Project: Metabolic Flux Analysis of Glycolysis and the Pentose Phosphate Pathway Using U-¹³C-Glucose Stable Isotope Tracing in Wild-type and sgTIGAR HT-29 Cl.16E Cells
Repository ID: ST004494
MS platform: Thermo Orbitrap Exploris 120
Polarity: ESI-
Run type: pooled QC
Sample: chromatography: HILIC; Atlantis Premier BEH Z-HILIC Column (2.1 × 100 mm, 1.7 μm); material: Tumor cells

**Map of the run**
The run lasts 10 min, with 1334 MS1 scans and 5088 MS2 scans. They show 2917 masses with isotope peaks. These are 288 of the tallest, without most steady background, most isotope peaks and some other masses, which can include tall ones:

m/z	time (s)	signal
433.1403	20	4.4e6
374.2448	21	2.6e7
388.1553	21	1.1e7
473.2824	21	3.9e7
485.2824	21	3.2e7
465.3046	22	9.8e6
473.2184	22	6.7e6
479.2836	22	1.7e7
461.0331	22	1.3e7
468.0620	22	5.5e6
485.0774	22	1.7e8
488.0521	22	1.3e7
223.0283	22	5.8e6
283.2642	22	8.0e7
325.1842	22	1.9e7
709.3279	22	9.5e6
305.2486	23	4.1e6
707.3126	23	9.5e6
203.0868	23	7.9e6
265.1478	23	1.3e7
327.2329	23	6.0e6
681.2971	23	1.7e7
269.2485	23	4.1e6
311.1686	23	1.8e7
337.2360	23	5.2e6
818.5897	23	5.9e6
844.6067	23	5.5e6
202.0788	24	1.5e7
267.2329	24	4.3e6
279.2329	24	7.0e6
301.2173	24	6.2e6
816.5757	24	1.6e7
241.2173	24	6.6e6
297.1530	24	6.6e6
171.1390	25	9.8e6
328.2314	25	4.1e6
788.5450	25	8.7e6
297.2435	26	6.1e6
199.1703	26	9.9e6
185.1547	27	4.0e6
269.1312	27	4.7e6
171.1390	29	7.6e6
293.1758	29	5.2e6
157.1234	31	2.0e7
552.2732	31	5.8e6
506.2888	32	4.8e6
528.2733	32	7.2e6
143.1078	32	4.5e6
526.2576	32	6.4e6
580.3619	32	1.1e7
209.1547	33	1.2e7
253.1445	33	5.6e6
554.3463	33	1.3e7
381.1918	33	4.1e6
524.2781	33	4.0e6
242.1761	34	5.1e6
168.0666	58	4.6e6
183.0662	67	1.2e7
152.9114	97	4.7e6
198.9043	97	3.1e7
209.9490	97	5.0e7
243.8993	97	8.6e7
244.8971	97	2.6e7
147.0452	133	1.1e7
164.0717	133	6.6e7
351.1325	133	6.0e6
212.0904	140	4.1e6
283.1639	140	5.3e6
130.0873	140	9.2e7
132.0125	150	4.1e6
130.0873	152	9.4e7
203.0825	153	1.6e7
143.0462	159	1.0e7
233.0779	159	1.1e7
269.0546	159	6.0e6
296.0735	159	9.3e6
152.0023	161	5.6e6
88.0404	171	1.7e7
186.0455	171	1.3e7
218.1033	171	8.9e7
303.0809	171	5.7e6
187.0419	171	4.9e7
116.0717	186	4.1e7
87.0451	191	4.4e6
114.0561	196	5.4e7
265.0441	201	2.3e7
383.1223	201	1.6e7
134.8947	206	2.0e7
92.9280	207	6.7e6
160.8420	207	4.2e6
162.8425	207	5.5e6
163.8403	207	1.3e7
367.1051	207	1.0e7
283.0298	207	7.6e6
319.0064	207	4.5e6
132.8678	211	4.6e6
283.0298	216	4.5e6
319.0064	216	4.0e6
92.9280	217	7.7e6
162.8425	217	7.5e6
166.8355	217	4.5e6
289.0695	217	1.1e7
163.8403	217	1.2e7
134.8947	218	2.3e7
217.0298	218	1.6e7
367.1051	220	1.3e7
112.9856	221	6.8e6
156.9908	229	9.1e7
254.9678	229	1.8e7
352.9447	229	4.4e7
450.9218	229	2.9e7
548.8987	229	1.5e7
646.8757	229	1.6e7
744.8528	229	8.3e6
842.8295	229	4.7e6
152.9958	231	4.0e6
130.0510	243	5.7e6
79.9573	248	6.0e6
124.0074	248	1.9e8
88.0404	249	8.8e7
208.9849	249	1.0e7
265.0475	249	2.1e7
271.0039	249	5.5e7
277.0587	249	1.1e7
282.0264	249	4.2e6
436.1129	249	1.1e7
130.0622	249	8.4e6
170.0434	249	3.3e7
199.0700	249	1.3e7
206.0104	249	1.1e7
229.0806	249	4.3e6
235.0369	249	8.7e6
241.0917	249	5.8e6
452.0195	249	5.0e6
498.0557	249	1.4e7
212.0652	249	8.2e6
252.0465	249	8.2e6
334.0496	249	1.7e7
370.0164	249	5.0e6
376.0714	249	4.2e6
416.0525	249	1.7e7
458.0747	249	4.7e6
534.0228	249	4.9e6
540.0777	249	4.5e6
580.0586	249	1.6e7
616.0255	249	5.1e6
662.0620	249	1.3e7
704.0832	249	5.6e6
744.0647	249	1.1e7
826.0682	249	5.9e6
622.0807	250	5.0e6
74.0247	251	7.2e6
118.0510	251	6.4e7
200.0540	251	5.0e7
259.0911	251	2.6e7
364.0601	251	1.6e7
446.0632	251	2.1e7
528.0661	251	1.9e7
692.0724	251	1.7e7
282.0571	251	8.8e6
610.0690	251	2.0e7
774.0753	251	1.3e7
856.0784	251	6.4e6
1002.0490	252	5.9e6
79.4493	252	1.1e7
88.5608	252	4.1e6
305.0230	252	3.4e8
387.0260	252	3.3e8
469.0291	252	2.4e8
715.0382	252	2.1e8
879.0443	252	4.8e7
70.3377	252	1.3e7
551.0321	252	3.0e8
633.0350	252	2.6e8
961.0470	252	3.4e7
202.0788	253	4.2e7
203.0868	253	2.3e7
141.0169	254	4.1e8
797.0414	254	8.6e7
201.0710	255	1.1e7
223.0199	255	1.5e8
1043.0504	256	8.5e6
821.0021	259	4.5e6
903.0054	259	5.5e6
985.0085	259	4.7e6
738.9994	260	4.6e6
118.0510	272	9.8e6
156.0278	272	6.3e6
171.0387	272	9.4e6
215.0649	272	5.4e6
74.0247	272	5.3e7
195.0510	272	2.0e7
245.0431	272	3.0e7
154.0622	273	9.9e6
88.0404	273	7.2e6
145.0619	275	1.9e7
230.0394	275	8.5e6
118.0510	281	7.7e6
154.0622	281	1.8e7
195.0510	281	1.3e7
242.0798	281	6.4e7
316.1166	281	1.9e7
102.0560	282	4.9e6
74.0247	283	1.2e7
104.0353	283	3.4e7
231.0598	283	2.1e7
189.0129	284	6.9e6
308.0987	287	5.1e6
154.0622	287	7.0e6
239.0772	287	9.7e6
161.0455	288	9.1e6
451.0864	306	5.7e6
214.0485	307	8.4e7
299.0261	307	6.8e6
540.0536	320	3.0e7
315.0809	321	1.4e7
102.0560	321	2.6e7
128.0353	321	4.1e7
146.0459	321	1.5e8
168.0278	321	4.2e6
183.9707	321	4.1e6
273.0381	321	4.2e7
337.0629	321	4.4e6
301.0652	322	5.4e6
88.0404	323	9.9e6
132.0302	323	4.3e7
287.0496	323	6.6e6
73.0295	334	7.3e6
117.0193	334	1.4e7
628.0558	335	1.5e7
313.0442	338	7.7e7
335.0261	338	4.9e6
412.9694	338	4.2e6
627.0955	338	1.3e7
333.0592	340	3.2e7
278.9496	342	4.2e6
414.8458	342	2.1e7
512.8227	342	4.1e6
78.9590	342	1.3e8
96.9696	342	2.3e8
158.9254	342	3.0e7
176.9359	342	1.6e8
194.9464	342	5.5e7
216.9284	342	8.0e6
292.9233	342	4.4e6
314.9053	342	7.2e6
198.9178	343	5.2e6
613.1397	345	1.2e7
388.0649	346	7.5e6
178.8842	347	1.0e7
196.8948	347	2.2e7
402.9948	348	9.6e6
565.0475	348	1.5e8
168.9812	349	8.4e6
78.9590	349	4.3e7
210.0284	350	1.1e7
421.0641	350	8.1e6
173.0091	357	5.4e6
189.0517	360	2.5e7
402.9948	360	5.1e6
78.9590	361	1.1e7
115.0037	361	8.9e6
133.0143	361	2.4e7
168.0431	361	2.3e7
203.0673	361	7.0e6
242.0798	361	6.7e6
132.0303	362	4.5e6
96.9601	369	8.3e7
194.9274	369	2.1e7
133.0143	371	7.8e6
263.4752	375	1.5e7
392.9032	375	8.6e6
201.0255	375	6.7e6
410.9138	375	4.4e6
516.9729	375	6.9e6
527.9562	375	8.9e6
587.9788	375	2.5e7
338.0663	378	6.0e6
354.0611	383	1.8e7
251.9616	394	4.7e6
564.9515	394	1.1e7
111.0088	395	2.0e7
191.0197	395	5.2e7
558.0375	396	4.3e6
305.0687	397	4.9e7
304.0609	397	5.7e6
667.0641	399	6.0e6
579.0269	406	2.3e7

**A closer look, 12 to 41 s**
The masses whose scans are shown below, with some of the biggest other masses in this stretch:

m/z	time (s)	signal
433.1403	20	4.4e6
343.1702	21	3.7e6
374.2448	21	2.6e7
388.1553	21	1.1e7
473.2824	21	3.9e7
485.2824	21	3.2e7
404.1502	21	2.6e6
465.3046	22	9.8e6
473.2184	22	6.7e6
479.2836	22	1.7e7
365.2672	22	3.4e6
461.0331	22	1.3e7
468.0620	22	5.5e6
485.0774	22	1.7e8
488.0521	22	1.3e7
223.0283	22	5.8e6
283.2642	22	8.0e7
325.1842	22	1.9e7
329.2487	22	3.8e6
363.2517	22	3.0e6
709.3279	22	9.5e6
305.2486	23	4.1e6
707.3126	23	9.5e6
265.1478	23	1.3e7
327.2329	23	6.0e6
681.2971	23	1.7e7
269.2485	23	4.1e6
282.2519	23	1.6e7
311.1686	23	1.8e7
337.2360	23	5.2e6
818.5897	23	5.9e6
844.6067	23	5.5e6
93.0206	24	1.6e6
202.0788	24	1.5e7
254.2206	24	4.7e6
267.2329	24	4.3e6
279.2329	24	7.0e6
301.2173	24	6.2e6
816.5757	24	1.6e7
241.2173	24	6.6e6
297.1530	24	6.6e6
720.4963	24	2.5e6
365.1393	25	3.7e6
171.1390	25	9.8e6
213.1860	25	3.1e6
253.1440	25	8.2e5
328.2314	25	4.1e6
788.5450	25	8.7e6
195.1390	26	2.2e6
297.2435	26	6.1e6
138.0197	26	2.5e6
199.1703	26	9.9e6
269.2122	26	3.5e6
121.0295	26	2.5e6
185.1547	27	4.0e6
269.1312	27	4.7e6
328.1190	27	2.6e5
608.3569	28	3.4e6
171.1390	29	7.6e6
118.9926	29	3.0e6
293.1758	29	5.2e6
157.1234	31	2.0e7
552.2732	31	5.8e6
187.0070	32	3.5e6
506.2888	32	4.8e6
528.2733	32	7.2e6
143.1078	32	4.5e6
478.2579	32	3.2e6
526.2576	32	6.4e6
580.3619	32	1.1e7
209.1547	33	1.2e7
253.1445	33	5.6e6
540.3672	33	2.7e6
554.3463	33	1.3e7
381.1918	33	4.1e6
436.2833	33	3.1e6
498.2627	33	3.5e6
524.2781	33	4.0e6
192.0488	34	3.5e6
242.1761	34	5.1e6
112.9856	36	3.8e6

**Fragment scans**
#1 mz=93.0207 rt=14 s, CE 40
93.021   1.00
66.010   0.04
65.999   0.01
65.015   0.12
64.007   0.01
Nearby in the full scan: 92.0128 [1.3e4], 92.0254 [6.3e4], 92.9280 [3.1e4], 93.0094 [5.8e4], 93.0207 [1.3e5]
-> C3HN4-; most likely C3H2N4 as [M-H]-. No structure assigned.

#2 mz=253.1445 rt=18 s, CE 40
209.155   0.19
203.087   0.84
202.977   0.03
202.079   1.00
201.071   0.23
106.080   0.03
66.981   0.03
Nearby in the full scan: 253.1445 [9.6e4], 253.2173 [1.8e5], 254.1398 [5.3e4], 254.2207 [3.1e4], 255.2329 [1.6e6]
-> Composition C14H21O4-; not identified further. A better scan would help confirm this. Much of the strong signal is not assigned to this ion. The spectrum may be mixed.

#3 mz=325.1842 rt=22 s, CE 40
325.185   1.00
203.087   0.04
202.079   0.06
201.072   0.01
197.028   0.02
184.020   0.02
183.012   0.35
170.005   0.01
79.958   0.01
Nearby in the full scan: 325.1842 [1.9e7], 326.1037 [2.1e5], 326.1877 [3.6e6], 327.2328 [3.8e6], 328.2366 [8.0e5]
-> Tentatively 4-dodecan-6-ylbenzenesulfonic acid, CCCCCCC(CCCCC)c1ccc(S(=O)(=O)O)cc1 or a related isomer (C18H30O3S, [M-H]-).
Fragment ions: 183.012 C8H7O3S-; 197.028 C9H9O3S-; 325.185 C18H29O3S- (precursor)

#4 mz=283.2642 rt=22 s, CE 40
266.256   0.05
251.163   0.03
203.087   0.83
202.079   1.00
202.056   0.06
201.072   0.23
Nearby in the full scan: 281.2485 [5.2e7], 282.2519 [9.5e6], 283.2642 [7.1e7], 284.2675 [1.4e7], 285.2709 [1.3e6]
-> Composition C18H35O2-; not identified further. Much of the strong signal is not assigned to this ion.

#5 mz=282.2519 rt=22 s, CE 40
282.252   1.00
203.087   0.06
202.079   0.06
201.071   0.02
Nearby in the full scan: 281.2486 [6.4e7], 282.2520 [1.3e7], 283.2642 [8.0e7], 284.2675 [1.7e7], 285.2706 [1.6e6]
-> Composition C18H33O2-; not identified further. What was isolated is the M+1 isotope of that ion.

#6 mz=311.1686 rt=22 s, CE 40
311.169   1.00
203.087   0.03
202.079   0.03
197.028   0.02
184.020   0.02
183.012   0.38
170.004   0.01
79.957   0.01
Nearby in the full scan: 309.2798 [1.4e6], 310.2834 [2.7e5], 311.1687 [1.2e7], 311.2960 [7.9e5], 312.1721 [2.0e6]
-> C17H27O3S-; most likely C17H28O3S as [M-H]-. No structure assigned. Likely class: Benzene and substituted derivatives.
Structure candidates for C17H28O3S [M-H]-, most likely first: 0.09 4-undecan-3-ylbenzenesulfonic acid, CCCCCCCCC(CC)c1ccc(S(=O)(=O)O)cc1; 0.06 C11-LAS, CCCCCCC(CCCC)c1ccc(S(=O)(=O)O)cc1; 0.05 4-undecan-2-ylbenzenesulfonic acid, CCCCCCCCCC(C)c1ccc(S(=O)(=O)O)cc1; 0.04 4-undecan-6-ylbenzenesulfonic acid, CCCCCC(CCCCC)c1ccc(S(=O)(=O)O)cc1; 0.03 4-undecan-4-ylbenzenesulfonic acid, CCCCCCCC(CCC)c1ccc(S(=O)(=O)O)cc1 (in silico); 0.73 not listed
Fragment ions: 183.012 C8H7O3S-; 197.028 C9H9O3S-; 311.169 C17H27O3S- (precursor)

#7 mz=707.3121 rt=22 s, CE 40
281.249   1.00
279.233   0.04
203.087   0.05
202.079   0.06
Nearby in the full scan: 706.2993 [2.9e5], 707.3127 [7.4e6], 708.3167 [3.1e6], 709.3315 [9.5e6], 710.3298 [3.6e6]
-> Tentative formulas, best first: C32H51O17-, score 0.83. If right, neutral C32H52O17, [M-H]-. If C32H51O17-: assigned ions: 281.249 C18H33O2-, 279.233 C18H31O2-.

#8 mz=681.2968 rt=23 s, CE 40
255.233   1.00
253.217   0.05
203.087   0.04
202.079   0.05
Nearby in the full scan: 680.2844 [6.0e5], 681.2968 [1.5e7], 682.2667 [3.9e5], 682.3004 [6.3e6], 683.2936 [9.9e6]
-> Tentative formulas, best first: C30H49O17-, score 0.84. If C30H49O17-: assigned product ions: 255.233 C16H31O2-, 253.217 C16H29O2-.

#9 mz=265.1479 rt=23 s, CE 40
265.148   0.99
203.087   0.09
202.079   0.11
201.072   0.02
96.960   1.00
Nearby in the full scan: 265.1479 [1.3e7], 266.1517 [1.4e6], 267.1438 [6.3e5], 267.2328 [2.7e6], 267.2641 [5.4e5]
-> Likely Dodecyl sulfate, CCCCCCCCCCCCOS(=O)(=O)O or a close isomer (C12H26O4S, [M-H]-). Likely class: Organic sulfuric acids and derivatives.
Structure candidates for C12H26O4S [M-H]-, most likely first: 0.41 Dodecyl sulfate, CCCCCCCCCCCCOS(=O)(=O)O; 0.59 not listed
Fragment ions: 96.960 HO4S-; 265.148 C12H25O4S- (precursor)

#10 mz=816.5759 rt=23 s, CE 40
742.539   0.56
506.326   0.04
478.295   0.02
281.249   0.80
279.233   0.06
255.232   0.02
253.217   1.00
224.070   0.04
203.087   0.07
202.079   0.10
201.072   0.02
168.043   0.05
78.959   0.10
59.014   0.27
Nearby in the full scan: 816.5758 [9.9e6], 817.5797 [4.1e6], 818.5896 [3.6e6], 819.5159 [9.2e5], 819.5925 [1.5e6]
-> Fragments are those of a phosphatidylcholine. Mass fits PC 16:1_18:1, C42H80NO8P, as [M+CH3COO]-. Chain lengths come from the fragments; sn-positions and double-bond positions are open.
Fragment ions: 59.014 C2H3O2-; 78.959 O3P-; 168.043 C4H11NO4P-; 253.217 C16H29O2-; 279.233 C18H31O2-; 281.249 C18H33O2-; 742.539 C41H77NO8P- (loss of C3H6O2)

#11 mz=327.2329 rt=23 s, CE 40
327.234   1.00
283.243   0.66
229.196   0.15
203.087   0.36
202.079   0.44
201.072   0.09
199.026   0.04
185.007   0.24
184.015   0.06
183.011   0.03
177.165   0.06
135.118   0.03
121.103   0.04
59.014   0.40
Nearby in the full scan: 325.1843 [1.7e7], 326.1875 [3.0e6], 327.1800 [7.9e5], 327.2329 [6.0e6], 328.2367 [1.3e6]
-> Composition C22H31O2-; not identified further. Possibly formed in the source.
Fragment ions: 59.014 C2H3O2-; 121.103 C9H13-; 135.118 C10H15-; 177.165 C13H21-; 229.196 C17H25- (loss of C5H6O2); 283.243 C21H31- (loss of CO2); 327.234 C22H31O2- (precursor)

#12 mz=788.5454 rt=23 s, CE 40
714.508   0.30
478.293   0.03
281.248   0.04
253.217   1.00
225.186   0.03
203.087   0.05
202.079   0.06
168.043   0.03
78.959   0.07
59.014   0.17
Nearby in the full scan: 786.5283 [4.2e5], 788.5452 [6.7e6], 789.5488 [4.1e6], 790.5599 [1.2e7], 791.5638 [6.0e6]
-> phosphatidylcholine; PC 16:1_16:1; C40H76NO8P; [M+CH3COO]-.
Fragment ions: 59.014 C2H3O2-; 78.959 O3P-; 253.217 C16H29O2-; 714.508 C39H73NO8P- (loss of C3H6O2)

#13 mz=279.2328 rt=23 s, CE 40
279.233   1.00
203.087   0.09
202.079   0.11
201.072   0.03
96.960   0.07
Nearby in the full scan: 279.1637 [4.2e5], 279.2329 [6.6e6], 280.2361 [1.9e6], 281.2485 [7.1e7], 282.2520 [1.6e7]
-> Composition C18H31O2-; not identified further. Possibly formed in the source.

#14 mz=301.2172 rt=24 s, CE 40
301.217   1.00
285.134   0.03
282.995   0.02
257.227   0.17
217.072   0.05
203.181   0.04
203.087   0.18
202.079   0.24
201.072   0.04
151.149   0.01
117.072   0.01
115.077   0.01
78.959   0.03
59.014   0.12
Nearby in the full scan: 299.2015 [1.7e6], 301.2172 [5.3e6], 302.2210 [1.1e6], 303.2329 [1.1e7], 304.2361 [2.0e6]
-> Composition C20H29O2-; not identified further. Possibly formed in the source.

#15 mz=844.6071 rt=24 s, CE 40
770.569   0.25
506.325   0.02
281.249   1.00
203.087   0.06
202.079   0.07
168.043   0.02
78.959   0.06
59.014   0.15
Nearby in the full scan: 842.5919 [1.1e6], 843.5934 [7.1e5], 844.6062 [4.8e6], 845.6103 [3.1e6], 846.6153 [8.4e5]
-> Level 3: PC 18:1_18:1 | C44H84NO8P | [M+CH3COO]-. Double-bond positions are not determined.
Fragment ions: 59.014 C2H3O2-; 78.959 O3P-; 281.249 C18H33O2-; 770.569 C43H81NO8P- (loss of C3H6O2)

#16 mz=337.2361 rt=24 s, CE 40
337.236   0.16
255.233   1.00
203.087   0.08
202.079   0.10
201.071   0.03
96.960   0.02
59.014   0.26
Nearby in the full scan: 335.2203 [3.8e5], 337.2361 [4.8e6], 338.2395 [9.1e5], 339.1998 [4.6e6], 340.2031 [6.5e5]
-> Ion formula probably C18H34NaO4-. This ion alone may not settle the call.
Fragment ions: 59.014 C2H3O2-; 255.233 C16H31O2- (loss of C2H3NaO2); 337.236 C18H34NaO4- (precursor)

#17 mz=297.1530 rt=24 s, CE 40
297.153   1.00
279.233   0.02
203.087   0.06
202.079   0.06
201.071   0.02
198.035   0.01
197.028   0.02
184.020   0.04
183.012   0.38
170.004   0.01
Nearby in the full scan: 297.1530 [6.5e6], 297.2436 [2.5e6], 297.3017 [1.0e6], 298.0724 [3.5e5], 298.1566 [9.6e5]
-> C16H25O3S-; most likely C16H26O3S as [M-H]-. No structure assigned. Likely class: Benzene and substituted derivatives.
Structure candidates for C16H26O3S [M-H]-, most likely first: 0.18 4-decan-3-ylbenzenesulfonic acid, CCCCCCCC(CC)c1ccc(S(=O)(=O)O)cc1; 0.07 4-decan-2-ylbenzenesulfonic acid, CCCCCCCCC(C)c1ccc(S(=O)(=O)O)cc1; 0.05 4-decylbenzenesulfonic acid, CCCCCCCCCCc1ccc(S(=O)(=O)O)cc1; 0.04 4-decan-5-ylbenzenesulfonic acid, CCCCCC(CCCC)c1ccc(S(=O)(=O)O)cc1; 0.04 C10-LAS, CCCCCCC(CCC)c1ccc(S(=O)(=O)O)cc1; 0.62 not listed
Fragment ions: 183.012 C8H7O3S-; 197.028 C9H9O3S-; 297.153 C16H25O3S- (precursor)

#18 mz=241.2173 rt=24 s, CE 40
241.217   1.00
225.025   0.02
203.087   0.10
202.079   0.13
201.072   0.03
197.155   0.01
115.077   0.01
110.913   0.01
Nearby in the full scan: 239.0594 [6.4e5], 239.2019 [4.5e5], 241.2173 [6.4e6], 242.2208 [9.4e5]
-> Composition C15H29O2-; not identified further.

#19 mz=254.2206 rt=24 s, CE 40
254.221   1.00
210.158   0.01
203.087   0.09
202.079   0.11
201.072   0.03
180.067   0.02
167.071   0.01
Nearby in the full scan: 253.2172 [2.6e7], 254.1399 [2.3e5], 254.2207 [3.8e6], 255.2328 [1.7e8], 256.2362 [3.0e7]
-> Composition C16H29O2-; not identified further. What was isolated is the M+1 isotope of that ion.

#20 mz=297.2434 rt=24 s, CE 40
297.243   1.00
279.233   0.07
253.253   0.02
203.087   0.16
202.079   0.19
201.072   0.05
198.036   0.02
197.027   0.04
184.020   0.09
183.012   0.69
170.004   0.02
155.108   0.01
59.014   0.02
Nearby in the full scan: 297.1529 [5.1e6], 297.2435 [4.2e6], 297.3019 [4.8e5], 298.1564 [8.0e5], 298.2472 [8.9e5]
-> C18H33O3-; most likely C18H34O3 as [M-H]-. No structure assigned. The spectrum may be mixed.

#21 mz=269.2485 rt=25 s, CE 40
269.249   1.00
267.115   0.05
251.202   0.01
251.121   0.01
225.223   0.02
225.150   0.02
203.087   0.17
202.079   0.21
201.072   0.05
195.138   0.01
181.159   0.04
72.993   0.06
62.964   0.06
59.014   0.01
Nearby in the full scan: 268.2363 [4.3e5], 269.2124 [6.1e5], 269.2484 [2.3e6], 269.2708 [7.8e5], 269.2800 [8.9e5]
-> Ion formula probably C17H33O2-. The spectrum may be mixed.

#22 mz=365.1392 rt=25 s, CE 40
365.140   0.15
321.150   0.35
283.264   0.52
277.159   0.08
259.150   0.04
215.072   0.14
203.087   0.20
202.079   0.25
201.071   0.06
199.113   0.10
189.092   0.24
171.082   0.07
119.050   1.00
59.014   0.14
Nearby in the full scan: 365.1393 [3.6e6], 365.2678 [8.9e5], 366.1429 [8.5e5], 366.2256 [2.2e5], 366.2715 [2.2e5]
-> Elutes with scan 17, and the two masses fit one molecule, C16H26O3S, as [M-H]- there and [M-H+HCOONa]- here. Going by this scan only: Ion formula probably C22H21O5-.
Fragment ions: 59.014 C2H3O2-; 119.050 C8H7O-; 171.082 C12H11O-; 189.092 C12H13O2-; 199.113 C14H15O-; 215.072 C13H11O3-; 259.150 C20H19-; 277.159 C20H21O- (loss of C2O4); 321.150 C21H21O3- (loss of CO2); 365.140 C22H21O5- (precursor)

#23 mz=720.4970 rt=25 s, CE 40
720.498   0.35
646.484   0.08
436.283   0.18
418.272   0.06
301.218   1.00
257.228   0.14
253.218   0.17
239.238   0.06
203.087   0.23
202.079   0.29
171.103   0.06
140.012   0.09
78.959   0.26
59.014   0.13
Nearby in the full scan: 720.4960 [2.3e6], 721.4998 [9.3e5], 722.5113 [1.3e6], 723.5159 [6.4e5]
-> C41H71NO7P-; most likely C41H72NO7P as [M-H]-. No structure assigned. Likely class: Glycerophospholipids.
Fragment ions: 59.014 C2H3O2-; 78.959 O3P-; 140.012 C2H7NO4P-; 171.103 C9H15O3-; 239.238 C16H31O-; 253.218 C16H29O2-; 257.228 C19H29-; 301.218 C20H29O2-; 418.272 C21H41NO5P-; 436.283 C21H43NO6P-; 720.498 C41H71NO7P- (precursor)

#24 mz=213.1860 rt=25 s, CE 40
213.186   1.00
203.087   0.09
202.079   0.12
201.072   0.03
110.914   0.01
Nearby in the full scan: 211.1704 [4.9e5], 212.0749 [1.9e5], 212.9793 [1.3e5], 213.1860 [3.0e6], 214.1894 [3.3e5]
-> Ion formula probably C13H25O2-.

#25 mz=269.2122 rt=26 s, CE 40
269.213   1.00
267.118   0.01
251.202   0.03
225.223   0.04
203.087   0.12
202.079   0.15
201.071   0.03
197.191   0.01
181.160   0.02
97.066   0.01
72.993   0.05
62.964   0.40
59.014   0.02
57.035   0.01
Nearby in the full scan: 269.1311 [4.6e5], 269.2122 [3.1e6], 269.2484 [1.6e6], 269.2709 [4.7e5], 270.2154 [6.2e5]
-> C16H29O3-; most likely C16H30O3 as [M-H]-. No structure assigned. The spectrum may be mixed.

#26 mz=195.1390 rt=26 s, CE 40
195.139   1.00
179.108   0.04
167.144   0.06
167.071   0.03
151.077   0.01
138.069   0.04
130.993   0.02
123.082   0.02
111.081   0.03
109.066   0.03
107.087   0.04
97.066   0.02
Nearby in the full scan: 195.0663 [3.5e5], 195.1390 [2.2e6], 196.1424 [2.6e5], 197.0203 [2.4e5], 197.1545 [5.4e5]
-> C12H19O2-; most likely C12H20O2 as [M-H]-. No structure assigned.
Fragment ions: 97.066 C6H9O- (loss of C6H10O); 107.087 C8H11- (loss of C4H8O2); 109.066 C7H9O- (loss of C5H10O); 111.081 C7H11O- (loss of C5H8O); 123.082 C8H11O- (loss of C4H8O); 138.069 C8H10O2-•; 151.077 C9H11O2- (loss of C3H8); 167.144 C11H19O- (loss of CO); 179.108 C11H15O2- (loss of CH4); 195.139 C12H19O2- (precursor)

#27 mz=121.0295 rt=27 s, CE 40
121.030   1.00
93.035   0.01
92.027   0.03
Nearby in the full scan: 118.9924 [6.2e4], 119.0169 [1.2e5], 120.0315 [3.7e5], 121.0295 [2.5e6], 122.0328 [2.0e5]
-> C7H5O2-; most likely C7H6O2 as [M-H]-. No structure assigned. Likely class: Organooxygen compounds.
Structure candidates for C7H6O2 [M-H]-, most likely first: 0.31 4-hydroxybenzaldehyde, O=Cc1ccc(O)cc1; 0.15 3-Hydroxybenzaldehyde, O=Cc1cccc(O)c1; 0.03 5-(hydroxymethylidene)cyclopenta-1,3-diene-1-carbaldehyde, O=CC1=CC=CC1=CO; 0.51 not listed
Fragment ions: 92.027 C6H4O-•; 93.035 C6H5O- (loss of CO); 121.030 C7H5O2- (precursor)

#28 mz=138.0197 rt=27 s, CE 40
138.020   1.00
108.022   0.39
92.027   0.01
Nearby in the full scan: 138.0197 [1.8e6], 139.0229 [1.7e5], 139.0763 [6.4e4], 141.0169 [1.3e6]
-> Tentatively 4-Nitrophenol, O=[N+]([O-])c1ccc(O)cc1 (C6H5NO3, [M-H]-).

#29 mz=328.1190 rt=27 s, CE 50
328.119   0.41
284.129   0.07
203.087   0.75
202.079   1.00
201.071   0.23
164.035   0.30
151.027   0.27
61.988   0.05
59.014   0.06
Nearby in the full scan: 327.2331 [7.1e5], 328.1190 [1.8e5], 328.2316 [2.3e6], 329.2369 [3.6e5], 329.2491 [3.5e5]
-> Tentative formulas, best first: C18H18NO5-, score 0.96. If right, neutral C18H19NO5, [M-H]-. If C18H18NO5-: peaks explained: 284.129 C17H18NO3-, 164.035 C8H6NO3-, 59.014 C2H3O2-. The spectrum may be mixed.

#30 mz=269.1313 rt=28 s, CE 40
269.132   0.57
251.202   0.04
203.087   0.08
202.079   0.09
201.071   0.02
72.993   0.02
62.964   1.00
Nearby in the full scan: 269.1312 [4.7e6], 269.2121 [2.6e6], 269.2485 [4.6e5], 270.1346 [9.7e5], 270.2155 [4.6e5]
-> Ion formula probably C14H22O3P-.
Structure candidates for C14H23O3P [M-H]-, most likely first: 0.13 (2,4-ditert-butylphenyl) dihydrogen phosphite, CC(C)(C)c1ccc(OP(O)O)c(C(C)(C)C)c1; 0.03 (3,5-ditert-butylphenyl) dihydrogen phosphite, CC(C)(C)c1cc(OP(O)O)cc(C(C)(C)C)c1; 0.84 not listed

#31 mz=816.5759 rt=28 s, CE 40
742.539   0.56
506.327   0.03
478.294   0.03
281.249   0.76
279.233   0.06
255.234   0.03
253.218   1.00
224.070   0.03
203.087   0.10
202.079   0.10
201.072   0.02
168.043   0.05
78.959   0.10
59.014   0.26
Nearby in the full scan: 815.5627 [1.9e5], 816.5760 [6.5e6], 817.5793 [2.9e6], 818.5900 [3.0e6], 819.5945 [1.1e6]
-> phosphatidylcholine; PC 16:1_18:1; C42H80NO8P; [M+CH3COO]-.
Fragment ions: 59.014 C2H3O2-; 78.959 O3P-; 168.043 C4H11NO4P-; 253.218 C16H29O2-; 279.233 C18H31O2-; 281.249 C18H33O2-; 742.539 C41H77NO8P- (loss of C3H6O2)

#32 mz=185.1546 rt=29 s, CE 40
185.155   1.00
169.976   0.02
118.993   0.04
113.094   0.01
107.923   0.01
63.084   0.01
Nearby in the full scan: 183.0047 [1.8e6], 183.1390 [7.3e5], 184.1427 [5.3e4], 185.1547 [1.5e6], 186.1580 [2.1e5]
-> Ion formula probably C11H21O2-.

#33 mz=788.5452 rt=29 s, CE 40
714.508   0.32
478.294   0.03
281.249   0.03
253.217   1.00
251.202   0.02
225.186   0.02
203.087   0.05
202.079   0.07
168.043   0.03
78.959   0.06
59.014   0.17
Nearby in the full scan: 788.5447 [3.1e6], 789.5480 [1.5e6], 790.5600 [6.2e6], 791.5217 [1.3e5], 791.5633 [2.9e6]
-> PC 16:1_16:1, C40H76NO8P, [M+CH3COO]-; phosphatidylcholine by its class-specific fragments. Double-bond positions are not determined.
Fragment ions: 59.014 C2H3O2-; 78.959 O3P-; 253.217 C16H29O2-; 714.508 C39H73NO8P- (loss of C3H6O2)

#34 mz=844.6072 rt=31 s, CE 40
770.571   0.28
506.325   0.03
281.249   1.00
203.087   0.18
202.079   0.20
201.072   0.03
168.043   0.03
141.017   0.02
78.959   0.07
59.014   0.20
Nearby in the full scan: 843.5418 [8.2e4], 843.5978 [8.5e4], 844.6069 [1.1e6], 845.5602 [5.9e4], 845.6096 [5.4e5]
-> The fragments point to phosphatidylcholine: PC 18:1_18:1, C44H84NO8P, [M+CH3COO]-. Chain lengths come from the fragments; sn-positions and double-bond positions are open.
Fragment ions: 59.014 C2H3O2-; 78.959 O3P-; 281.249 C18H33O2-; 770.571 C43H81NO8P- (loss of C3H6O2)

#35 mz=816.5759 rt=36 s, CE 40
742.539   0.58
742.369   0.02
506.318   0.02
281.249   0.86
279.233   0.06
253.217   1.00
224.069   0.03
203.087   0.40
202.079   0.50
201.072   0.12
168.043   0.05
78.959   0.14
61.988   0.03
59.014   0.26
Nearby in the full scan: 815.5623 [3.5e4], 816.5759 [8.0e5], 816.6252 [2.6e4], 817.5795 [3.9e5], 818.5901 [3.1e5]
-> phosphatidylcholine; PC 16:1_18:1; C42H80NO8P; [M+CH3COO]-.
Fragment ions: 59.014 C2H3O2-; 78.959 O3P-; 168.043 C4H11NO4P-; 253.217 C16H29O2-; 279.233 C18H31O2-; 281.249 C18H33O2-; 742.539 C41H77NO8P- (loss of C3H6O2)

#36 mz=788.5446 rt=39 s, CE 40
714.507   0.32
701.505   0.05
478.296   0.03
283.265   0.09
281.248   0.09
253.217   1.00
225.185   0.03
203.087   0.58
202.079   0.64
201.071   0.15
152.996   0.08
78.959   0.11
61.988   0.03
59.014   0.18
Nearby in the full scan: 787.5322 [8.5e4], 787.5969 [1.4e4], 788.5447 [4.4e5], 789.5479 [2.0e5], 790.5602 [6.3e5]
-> The fragments point to phosphatidylcholine: PC 16:1_16:1, C40H76NO8P, [M+CH3COO]-. Double-bond positions are not determined.
Fragment ions: 59.014 C2H3O2-; 78.959 O3P-; 152.996 C3H6O5P-; 253.217 C16H29O2-; 281.248 C18H33O2-; 283.265 C18H35O2-; 714.507 C39H73NO8P- (loss of C3H6O2)

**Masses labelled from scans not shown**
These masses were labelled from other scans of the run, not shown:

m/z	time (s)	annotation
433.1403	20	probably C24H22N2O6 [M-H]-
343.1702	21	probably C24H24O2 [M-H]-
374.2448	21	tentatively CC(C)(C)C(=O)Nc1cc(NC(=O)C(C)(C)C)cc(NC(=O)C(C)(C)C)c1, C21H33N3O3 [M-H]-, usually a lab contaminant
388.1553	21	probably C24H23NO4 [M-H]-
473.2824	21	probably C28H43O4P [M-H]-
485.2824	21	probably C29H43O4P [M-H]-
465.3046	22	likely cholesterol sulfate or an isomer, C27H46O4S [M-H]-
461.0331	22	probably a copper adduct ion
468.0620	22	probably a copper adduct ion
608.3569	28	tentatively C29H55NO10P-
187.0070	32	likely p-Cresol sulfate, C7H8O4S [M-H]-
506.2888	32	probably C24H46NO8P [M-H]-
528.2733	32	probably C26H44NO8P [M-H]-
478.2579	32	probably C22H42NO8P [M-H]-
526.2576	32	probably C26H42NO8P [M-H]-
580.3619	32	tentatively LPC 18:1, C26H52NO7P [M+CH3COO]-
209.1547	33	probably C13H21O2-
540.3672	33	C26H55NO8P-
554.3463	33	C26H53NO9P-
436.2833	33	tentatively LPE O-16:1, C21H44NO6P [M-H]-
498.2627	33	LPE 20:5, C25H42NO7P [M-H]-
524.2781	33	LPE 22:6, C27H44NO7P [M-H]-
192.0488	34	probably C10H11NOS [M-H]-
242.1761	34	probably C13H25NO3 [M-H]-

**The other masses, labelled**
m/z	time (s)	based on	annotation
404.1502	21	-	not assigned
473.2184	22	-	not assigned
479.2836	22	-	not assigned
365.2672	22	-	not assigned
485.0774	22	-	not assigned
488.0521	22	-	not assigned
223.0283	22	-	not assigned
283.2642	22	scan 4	probably C18H35O2- (the spectrum may be mixed)
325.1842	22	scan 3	tentatively 4-dodecan-6-ylbenzenesulfonic acid or an isomer, C18H30O3S [M-H]-, usually a lab contaminant
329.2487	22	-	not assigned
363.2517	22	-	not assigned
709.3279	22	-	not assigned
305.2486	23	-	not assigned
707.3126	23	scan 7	not assigned
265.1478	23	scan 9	likely Dodecyl sulfate or an isomer, C12H26O4S [M-H]-, usually a lab contaminant
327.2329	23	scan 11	C22H31O2-
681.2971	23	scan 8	not assigned
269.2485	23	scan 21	tentatively C17H33O2- (the spectrum may be mixed)
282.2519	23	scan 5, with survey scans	probably an isotope peak of 281.2486
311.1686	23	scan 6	probably C17H28O3S [M-H]-
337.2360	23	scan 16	tentatively C18H34NaO4-
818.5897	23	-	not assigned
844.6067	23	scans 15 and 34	PC 18:1_18:1, C44H84NO8P [M+CH3COO]-
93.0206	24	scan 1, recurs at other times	probably C3H2N4 [M-H]- (perhaps background, or a peak's tail)
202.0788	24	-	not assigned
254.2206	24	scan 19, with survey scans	probably an isotope peak of 253.2173
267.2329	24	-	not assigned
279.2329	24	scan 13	probably C18H31O2-
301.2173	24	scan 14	probably C20H29O2-
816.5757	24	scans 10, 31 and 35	PC 16:1_18:1, C42H80NO8P [M+CH3COO]-
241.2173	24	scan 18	probably C15H29O2-
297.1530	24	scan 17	probably C16H26O3S [M-H]-
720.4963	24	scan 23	probably C41H72NO7P [M-H]-
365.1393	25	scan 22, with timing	tentatively C22H21O5-, though it may just be [M-H+HCOONa]- of the molecule that gives 297.1530 (C16H26O3S)
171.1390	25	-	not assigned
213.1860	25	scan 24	tentatively C13H25O2-
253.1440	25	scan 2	probably C14H21O4- (the spectrum may be mixed)
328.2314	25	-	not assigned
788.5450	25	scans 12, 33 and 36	PC 16:1_16:1, C40H76NO8P [M+CH3COO]-
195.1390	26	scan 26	probably C12H20O2 [M-H]-
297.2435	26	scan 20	probably C18H34O3 [M-H]- (the spectrum may be mixed)
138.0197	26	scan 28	tentatively 4-Nitrophenol, C6H5NO3 [M-H]-, usually a lab contaminant
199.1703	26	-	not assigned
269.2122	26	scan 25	probably C16H30O3 [M-H]- (the spectrum may be mixed)
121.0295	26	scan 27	probably C7H6O2 [M-H]-
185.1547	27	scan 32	tentatively C11H21O2-
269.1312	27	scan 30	tentatively C14H22O3P-
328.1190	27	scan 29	not assigned
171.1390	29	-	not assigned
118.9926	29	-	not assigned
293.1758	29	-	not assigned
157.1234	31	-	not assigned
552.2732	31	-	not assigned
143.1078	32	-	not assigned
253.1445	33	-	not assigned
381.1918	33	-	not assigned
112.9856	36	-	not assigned